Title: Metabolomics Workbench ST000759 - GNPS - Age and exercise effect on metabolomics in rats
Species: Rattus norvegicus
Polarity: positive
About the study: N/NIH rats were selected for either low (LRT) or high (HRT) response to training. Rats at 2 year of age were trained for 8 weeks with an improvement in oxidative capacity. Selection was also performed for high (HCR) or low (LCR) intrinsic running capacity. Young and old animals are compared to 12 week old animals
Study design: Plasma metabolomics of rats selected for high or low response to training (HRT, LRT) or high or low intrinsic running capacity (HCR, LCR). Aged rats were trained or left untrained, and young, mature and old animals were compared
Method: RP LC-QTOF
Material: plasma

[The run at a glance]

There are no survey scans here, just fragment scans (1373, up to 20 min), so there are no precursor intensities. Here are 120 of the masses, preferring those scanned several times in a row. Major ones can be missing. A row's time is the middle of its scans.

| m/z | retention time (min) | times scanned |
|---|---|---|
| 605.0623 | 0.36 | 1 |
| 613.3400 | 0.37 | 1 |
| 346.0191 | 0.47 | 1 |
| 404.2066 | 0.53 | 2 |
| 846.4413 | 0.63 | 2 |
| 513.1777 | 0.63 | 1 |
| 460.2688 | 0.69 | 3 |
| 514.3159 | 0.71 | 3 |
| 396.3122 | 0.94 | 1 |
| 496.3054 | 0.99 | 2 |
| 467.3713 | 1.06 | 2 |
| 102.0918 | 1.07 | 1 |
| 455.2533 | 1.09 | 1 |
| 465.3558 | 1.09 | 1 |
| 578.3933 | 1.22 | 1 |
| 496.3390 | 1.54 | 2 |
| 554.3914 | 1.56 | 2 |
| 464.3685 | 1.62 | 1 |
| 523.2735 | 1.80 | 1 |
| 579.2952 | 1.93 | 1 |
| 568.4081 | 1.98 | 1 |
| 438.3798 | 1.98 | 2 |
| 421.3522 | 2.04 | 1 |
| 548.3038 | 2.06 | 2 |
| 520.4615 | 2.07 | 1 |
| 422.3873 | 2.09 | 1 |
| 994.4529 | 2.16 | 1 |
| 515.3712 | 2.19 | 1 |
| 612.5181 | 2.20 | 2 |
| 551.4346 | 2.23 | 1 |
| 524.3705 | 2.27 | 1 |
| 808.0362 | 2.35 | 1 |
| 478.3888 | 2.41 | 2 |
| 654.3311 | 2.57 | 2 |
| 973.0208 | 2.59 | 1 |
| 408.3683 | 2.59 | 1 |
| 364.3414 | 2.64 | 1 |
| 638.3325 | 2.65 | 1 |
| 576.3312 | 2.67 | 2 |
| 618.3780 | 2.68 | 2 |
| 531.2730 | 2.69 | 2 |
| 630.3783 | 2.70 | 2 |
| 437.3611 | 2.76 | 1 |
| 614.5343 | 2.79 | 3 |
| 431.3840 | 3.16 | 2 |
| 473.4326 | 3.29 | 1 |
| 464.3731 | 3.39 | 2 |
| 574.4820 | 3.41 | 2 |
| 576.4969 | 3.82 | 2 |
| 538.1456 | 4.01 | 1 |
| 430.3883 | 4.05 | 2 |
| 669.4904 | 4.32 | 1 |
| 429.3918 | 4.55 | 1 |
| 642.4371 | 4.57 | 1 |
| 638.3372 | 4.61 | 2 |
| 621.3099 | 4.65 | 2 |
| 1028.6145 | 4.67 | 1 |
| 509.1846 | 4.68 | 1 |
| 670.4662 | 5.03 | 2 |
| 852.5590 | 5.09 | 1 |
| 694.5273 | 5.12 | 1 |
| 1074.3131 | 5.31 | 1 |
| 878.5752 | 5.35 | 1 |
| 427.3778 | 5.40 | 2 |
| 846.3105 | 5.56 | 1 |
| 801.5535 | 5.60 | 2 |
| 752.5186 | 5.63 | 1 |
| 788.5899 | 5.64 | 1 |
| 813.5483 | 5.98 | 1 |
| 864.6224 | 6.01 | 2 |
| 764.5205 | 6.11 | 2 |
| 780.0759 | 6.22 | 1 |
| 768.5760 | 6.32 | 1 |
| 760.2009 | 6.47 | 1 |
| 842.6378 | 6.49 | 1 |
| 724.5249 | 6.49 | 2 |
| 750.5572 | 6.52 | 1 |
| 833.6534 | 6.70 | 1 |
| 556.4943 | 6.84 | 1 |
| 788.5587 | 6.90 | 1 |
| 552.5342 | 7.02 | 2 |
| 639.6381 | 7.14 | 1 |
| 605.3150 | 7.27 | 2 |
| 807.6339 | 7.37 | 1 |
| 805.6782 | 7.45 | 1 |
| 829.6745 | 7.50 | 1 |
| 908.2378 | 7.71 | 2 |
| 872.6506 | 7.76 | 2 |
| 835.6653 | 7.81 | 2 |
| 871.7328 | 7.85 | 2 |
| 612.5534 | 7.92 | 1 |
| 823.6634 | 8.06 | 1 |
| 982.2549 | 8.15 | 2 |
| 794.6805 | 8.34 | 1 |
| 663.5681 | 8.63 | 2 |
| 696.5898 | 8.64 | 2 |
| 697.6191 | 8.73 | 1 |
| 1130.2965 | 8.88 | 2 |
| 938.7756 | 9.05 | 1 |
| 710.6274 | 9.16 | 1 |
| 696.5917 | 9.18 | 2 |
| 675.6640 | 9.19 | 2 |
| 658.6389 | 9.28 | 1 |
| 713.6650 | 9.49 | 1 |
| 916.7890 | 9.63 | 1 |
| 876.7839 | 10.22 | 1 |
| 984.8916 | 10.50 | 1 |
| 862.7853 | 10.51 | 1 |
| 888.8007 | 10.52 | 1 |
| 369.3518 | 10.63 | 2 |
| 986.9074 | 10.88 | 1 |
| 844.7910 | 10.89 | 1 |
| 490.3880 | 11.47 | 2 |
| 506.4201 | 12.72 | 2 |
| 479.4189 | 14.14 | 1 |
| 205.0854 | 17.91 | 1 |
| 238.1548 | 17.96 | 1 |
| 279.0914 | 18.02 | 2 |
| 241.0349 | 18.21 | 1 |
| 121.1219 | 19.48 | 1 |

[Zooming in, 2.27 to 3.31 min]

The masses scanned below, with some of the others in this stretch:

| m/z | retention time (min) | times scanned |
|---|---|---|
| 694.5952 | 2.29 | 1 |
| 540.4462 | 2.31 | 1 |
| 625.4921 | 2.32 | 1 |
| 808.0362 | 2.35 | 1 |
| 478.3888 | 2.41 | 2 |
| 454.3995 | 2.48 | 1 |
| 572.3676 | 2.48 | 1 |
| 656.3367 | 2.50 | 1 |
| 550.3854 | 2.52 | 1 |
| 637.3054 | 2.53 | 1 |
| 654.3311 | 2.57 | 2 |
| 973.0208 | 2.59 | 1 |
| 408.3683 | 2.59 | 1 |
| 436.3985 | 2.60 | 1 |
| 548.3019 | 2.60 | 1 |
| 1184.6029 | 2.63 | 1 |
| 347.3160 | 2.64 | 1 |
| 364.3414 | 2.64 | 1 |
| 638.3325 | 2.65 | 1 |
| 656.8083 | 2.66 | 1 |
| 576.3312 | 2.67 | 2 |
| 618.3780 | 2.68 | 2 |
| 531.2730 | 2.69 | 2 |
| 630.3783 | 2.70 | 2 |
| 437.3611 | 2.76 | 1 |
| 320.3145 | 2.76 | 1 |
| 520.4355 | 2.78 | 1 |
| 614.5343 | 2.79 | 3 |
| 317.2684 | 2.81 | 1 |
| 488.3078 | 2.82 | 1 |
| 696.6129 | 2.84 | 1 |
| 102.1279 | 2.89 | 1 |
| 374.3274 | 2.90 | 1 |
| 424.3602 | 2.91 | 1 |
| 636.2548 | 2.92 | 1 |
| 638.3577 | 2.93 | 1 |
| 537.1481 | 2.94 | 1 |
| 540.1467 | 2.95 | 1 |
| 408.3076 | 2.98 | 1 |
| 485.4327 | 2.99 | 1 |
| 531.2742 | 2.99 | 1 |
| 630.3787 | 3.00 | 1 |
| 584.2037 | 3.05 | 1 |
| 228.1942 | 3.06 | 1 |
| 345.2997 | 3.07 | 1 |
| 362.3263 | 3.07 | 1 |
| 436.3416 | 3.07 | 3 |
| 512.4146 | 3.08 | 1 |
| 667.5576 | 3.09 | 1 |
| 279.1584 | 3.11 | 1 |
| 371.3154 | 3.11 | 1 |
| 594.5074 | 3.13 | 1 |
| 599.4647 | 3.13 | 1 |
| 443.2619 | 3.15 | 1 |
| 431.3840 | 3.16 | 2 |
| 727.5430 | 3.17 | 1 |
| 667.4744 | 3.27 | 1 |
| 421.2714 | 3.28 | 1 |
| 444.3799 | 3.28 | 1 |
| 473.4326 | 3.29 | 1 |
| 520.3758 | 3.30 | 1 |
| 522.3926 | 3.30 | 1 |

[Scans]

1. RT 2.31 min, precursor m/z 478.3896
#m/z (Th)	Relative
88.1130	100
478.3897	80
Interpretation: The ion is C29H52NO4+.
Fragment ions:
478.3897 C29H52NO4+ (precursor)
88.1130 C5H14N+

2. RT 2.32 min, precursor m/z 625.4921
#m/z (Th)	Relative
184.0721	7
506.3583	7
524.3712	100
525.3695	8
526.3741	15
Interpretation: Formula candidates: C39H65N2O4+ 0.09.

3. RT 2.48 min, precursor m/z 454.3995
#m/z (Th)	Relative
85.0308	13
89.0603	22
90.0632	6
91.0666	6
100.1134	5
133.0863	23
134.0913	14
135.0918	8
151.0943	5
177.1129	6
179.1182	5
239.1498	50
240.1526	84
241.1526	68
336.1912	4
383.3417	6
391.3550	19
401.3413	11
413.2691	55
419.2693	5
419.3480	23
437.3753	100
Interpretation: Neutral losses: NH3 to 437.3753. By mass alone: 135.0918 C8H11N2+, 133.0863 C6H13O3+, 89.0603 C4H9O2+.

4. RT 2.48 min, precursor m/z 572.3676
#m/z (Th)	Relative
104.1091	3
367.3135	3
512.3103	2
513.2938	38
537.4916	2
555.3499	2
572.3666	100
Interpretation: Likely formula C28H56NO7P ([M+Na]+, ion C28H56NNaO7P+). Likely class: Glycerophospholipids.
Fragment ions:
572.3666 C28H56NNaO7P+ (precursor)
513.2938 C25H47NaO7P+
512.3103 C25H48NNaO6P+

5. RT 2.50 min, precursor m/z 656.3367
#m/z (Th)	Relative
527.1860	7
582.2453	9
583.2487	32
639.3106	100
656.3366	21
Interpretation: Ion formula probably C33H54NO8P2+. What was isolated is the M+2 isotope of that ion.

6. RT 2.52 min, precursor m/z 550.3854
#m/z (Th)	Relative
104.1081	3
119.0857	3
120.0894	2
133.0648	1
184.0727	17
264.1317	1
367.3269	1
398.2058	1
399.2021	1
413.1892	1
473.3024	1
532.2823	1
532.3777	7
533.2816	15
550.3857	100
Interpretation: Comes out with scan 4, and the two masses fit one molecule, C28H56NO7P, as [M+Na]+ there and [M+H]+ here. [M+H]+ of LPC 20:1, C28H56NO7P (rule-based lipid annotation).
Fragment ions:
550.3857 C28H57NO7P+ (precursor)
532.3777 C28H55NO6P+
473.3024 C25H46O6P+
184.0727 C5H15NO4P+
133.0648 C9H9O+
119.0857 C9H11+

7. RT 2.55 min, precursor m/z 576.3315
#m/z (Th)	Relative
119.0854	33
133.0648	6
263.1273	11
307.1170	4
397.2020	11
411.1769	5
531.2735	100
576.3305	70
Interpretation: Formula candidates: C35H46NO6+ 0.46. Neutral losses: C2H7N to 531.2735. By mass alone: 119.0854 C9H11+.

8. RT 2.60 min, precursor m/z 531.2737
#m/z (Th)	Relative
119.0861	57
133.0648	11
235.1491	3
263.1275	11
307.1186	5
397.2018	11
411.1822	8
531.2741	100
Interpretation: Ion formula probably C33H39O6+. Another ion of the same compound would help confirm this.
Fragment ions:
531.2741 C33H39O6+ (precursor)
411.1822 C24H27O6+
397.2018 C24H29O5+
307.1186 C16H19O6+
263.1275 C15H19O4+
235.1491 C18H19+
133.0648 C9H9O+
119.0861 C9H11+

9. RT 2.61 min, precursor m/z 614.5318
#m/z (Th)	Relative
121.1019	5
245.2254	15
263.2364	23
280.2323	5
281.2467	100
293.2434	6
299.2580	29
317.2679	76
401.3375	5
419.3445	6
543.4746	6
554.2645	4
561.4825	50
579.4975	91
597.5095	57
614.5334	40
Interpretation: Likely formula C36H68O6 ([M+NH4]+, ion C36H72NO6+).
Fragment ions:
614.5334 C36H72NO6+ (precursor)
597.5095 C36H69O6+
579.4975 C36H67O5+
543.4746 C36H63O3+
317.2679 C18H37O4+
299.2580 C18H35O3+
281.2467 C18H33O2+
263.2364 C18H31O+
245.2254 C18H29+
121.1019 C9H13+

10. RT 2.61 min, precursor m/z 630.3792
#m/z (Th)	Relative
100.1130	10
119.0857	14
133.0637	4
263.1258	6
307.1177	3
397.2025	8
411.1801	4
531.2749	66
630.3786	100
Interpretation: By mass alone: 119.0857 C9H11+, 100.1130 C6H14N+.

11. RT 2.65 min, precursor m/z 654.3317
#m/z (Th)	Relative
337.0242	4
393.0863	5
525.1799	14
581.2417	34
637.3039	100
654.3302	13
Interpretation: Tentatively CC(C)(C)c1ccc(OP2(=O)OCC3(CO2)COP(=O)(Oc2ccc(C(C)(C)C)cc2C(C)(C)C)OC3)c(C(C)(C)C)c1 (C33H50O8P2, [M+NH4]+).
Candidates for C33H50O8P2 [M+NH4]+, with the chance of each:
CC(C)(C)c1ccc(OP2(=O)OCC3(CO2)COP(=O)(Oc2ccc(C(C)(C)C)cc2C(C)(C)C)OC3)c(C(C)(C)C)c1: 0.63
none of these: 0.37
Fragment ions:
654.3302 C33H54NO8P2+ (precursor)
637.3039 C33H51O8P2+
581.2417 C29H43O8P2+
525.1799 C25H35O8P2+
393.0863 C15H23O8P2+

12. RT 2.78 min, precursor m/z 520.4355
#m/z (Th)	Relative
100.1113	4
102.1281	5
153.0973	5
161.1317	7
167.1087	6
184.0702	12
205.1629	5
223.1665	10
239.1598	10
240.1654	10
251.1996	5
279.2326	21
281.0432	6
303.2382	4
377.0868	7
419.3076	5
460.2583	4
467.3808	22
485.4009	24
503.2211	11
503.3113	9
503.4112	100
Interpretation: Formula candidates: C32H58NO4+ 0.80. If right, neutral C32H54O4, [M+NH4]+. Assuming C32H58NO4+: fragments: 503.4112 C32H55O4+, 485.4009 C32H53O3+, 279.2326 C18H31O2+, 251.1996 C16H27O2+, 161.1317 C12H17+. Neutral losses: NH3 to 503.4112, H2O + NH3 to 485.4009.

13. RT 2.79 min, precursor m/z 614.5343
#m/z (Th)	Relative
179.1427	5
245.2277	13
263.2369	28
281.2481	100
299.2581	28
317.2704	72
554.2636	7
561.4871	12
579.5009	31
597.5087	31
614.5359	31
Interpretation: Likely formula C36H68O6 ([M+NH4]+, ion C36H72NO6+).
Fragment ions:
614.5359 C36H72NO6+ (precursor)
597.5087 C36H69O6+
579.5009 C36H67O5+
561.4871 C36H65O4+
317.2704 C18H37O4+
299.2581 C18H35O3+
281.2481 C18H33O2+
263.2369 C18H31O+
245.2277 C18H29+
179.1427 C12H19O+

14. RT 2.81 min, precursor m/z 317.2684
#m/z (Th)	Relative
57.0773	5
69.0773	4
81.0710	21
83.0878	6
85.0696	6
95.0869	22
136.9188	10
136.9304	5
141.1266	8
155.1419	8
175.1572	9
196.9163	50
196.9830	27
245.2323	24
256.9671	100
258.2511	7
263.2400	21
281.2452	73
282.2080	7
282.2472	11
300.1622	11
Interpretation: Ion formula probably C18H37O4+. This scan alone may not settle the call.

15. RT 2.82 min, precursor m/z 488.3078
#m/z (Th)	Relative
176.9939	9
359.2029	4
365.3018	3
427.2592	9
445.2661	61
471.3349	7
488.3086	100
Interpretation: The ion is C23H48NNaO6P+. Another ion of the same compound would help confirm this.

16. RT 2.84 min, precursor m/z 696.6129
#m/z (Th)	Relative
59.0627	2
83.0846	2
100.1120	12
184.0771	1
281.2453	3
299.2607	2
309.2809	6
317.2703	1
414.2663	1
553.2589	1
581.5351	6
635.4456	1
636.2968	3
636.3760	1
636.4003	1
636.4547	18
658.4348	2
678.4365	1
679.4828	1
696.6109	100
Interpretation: By mass alone: 100.1120 C6H14N+, 83.0846 C6H11+.

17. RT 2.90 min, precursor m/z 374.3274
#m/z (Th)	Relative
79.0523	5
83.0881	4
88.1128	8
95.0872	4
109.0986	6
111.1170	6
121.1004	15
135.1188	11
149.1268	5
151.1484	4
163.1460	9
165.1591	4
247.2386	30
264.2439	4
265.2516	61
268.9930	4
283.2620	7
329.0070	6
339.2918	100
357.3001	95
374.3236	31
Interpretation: Ion formula probably C21H44NO4+. Another ion of the same compound would help confirm this.
Fragment ions:
374.3236 C21H44NO4+ (precursor)
357.3001 C21H41O4+
283.2620 C18H35O2+
265.2516 C18H33O+
151.1484 C11H19+
121.1004 C9H13+
111.1170 C8H15+

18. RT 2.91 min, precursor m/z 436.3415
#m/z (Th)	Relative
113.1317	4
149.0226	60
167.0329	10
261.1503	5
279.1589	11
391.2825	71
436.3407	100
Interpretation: Likely formula C26H42O4 ([M+NH4]+, ion C26H46NO4+). Likely class: Benzene and substituted derivatives.
Fragment ions:
436.3407 C26H46NO4+ (precursor)
391.2825 C24H39O4+
279.1589 C16H23O4+
167.0329 C8H7O4+
149.0226 C8H5O3+
113.1317 C8H17+

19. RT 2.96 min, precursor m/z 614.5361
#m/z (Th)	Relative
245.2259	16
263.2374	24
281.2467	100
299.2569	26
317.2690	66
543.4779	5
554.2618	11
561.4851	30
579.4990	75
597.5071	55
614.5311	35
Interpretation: Likely formula C36H68O6 ([M+NH4]+, ion C36H72NO6+).
Fragment ions:
614.5311 C36H72NO6+ (precursor)
597.5071 C36H69O6+
579.4990 C36H67O5+
561.4851 C36H65O4+
543.4779 C36H63O3+
317.2690 C18H37O4+
299.2569 C18H35O3+
281.2467 C18H33O2+
263.2374 C18H31O+
245.2259 C18H29+

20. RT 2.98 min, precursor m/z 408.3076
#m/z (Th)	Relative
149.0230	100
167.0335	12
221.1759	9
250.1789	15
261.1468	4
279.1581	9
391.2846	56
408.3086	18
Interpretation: Likely formula C24H38O4 ([M+NH4]+, ion C24H42NO4+). Likely class: Benzene and substituted derivatives.
Fragment ions:
408.3086 C24H42NO4+ (precursor)
391.2846 C24H39O4+
279.1581 C16H23O4+
250.1789 C15H24NO2+
221.1759 C11H25O4+
167.0335 C8H7O4+
149.0230 C8H5O3+

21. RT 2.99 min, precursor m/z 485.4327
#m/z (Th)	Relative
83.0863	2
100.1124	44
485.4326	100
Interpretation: Formula candidates: C28H57N2O4+ 0.16. By mass alone: 100.1124 C6H14N+, 83.0863 C6H11+.

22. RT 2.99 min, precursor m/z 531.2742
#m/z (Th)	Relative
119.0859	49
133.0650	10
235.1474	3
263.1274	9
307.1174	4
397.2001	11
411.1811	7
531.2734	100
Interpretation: Ion formula probably C33H39O6+. Another ion of the same compound would help confirm this.
Fragment ions:
531.2734 C33H39O6+ (precursor)
411.1811 C24H27O6+
397.2001 C24H29O5+
307.1174 C16H19O6+
263.1274 C15H19O4+
235.1474 C18H19+
133.0650 C9H9O+
119.0859 C9H11+

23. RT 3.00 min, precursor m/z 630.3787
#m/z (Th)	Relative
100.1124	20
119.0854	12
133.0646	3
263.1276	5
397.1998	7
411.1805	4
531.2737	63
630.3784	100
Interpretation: Formula candidates: C39H52NO6+ 0.20. By mass alone: 119.0854 C9H11+, 100.1124 C6H14N+.

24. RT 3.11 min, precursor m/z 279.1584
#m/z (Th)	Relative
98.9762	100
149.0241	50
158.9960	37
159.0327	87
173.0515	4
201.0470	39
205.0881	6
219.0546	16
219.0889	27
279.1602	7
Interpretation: Ion formula probably C16H23O4+. Possibly formed in the source. Much of the strong signal is not assigned to this ion.

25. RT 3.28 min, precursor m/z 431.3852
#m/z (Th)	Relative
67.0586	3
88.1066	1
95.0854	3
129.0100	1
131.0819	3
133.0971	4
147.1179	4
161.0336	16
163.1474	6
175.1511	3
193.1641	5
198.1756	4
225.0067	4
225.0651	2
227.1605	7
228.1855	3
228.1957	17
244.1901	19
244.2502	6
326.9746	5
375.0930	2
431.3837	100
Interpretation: By mass alone: 163.1474 C12H19+, 133.0971 C5H13N2O2+, 95.0854 C7H11+.

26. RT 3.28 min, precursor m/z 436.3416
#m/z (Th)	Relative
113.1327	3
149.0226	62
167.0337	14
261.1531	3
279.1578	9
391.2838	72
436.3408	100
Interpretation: Likely formula C26H42O4 ([M+NH4]+, ion C26H46NO4+). Likely class: Benzene and substituted derivatives.
Fragment ions:
436.3408 C26H46NO4+ (precursor)
391.2838 C24H39O4+
279.1578 C16H23O4+
167.0337 C8H7O4+
149.0226 C8H5O3+
113.1327 C8H17+

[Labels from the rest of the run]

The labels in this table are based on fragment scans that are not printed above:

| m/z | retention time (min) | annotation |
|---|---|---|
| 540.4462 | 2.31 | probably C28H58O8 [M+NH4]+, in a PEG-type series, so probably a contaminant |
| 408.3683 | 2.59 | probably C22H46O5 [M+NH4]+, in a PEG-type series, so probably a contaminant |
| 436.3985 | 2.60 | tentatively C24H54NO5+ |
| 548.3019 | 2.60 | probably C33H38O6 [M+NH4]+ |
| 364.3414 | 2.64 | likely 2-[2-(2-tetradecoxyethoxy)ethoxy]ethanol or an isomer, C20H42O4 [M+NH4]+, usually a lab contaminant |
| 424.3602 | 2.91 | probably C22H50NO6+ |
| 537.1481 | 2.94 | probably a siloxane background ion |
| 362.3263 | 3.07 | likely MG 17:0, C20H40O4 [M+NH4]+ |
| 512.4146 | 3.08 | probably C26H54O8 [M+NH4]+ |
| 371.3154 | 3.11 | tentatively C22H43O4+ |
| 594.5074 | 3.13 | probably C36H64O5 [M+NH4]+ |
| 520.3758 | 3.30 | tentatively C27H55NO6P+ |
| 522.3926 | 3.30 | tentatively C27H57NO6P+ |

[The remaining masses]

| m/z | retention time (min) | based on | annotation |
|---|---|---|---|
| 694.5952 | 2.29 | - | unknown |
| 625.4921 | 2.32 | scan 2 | unknown |
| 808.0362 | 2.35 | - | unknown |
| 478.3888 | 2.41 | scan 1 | C29H52NO4+ |
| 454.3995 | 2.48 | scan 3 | unknown |
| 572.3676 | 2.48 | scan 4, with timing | probably [M+Na]+ of the molecule that gives 550.3854 (LPC 20:1) |
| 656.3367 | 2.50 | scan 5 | perhaps an isotope peak of C33H54NO8P2+ |
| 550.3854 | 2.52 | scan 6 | LPC 20:1, C28H56NO7P [M+H]+ |
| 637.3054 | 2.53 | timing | probably [M+H]+ of the molecule that gives 654.3311 (C33H50O8P2), usually a lab contaminant |
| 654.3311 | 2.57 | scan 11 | tentatively CC(C)(C)c1ccc(OP2(=O)OCC3(CO2)COP(=O)(Oc2ccc(C(C)(C)C)cc2C(C)(C)C)OC3)c(C(C)(C)C)c1, C33H50O8P2 [M+NH4]+, usually a lab contaminant |
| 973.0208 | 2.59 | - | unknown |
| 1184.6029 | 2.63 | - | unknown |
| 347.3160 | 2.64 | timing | probably [M+H]+ of the molecule that gives 364.3414 (likely 2-[2-(2-tetradecoxyethoxy)ethoxy]ethanol or an isomer), usually a lab contaminant |
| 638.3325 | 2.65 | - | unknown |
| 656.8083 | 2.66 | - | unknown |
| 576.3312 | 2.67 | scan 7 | unknown |
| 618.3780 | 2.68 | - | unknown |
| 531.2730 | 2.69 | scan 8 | tentatively C33H39O6+ |
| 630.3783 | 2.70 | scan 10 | unknown |
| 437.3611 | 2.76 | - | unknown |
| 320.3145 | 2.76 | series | likely a PEG-type polymer or detergent, one of a series with steps of C2H4O |
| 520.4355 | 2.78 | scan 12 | unknown |
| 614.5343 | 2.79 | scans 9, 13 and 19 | probably C36H68O6 [M+NH4]+ |
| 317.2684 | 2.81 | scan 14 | tentatively C18H37O4+ |
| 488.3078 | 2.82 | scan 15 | probably C23H48NNaO6P+ |
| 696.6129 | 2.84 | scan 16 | unknown |
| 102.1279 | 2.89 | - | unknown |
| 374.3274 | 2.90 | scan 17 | tentatively C21H44NO4+ |
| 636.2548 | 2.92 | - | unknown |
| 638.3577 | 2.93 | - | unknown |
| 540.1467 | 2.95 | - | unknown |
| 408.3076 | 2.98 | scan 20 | probably C24H38O4 [M+NH4]+ |
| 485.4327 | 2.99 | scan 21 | unknown |
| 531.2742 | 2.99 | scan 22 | tentatively C33H39O6+ |
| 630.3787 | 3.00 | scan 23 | unknown |
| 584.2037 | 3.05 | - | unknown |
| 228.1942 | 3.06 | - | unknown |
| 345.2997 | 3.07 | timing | probably [M+H]+ of the molecule that gives 362.3263 (likely MG 17:0) |
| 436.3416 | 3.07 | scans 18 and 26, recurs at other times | probably C26H42O4 [M+NH4]+ (perhaps background, or a peak's tail) |
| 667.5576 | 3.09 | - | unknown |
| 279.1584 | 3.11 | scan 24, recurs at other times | tentatively C16H23O4+ (the spectrum may be mixed) (perhaps background, or a peak's tail) |
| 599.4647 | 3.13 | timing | probably [M+Na]+ of the molecule that gives 594.5074 (C36H64O5) |
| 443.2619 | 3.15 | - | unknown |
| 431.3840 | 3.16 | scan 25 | unknown |
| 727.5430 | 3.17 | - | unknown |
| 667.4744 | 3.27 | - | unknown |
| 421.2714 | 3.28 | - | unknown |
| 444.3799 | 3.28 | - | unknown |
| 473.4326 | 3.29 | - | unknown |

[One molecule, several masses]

- At 2.52 min, 2 masses probably come from one molecule, LPC 20:1 (C28H56NO7P): 550.3854 [M+H]+ and 572.3676 [M+Na]+.
- At 2.57 min, 2 masses probably come from one molecule, tentatively CC(C)(C)c1ccc(OP2(=O)OCC3(CO2)COP(=O)(Oc2ccc(C(C)(C)C)cc2C(C)(C)C)OC3)c(C(C)(C)C)c1 (C33H50O8P2), usually a lab contaminant: 654.3311 [M+NH4]+ and 637.3054 [M+H]+.
- At 2.64 min, 2 masses probably come from one molecule, likely 2-[2-(2-tetradecoxyethoxy)ethoxy]ethanol or an isomer (C20H42O4), usually a lab contaminant: 364.3414 [M+NH4]+ and 347.3160 [M+H]+.
- At 3.07 min, 2 masses probably come from one molecule, likely MG 17:0 (C20H40O4): 362.3263 [M+NH4]+ and 345.2997 [M+H]+.
- At 3.13 min, 2 masses probably come from one molecule, C36H64O5: 594.5074 [M+NH4]+ and 599.4647 [M+Na]+.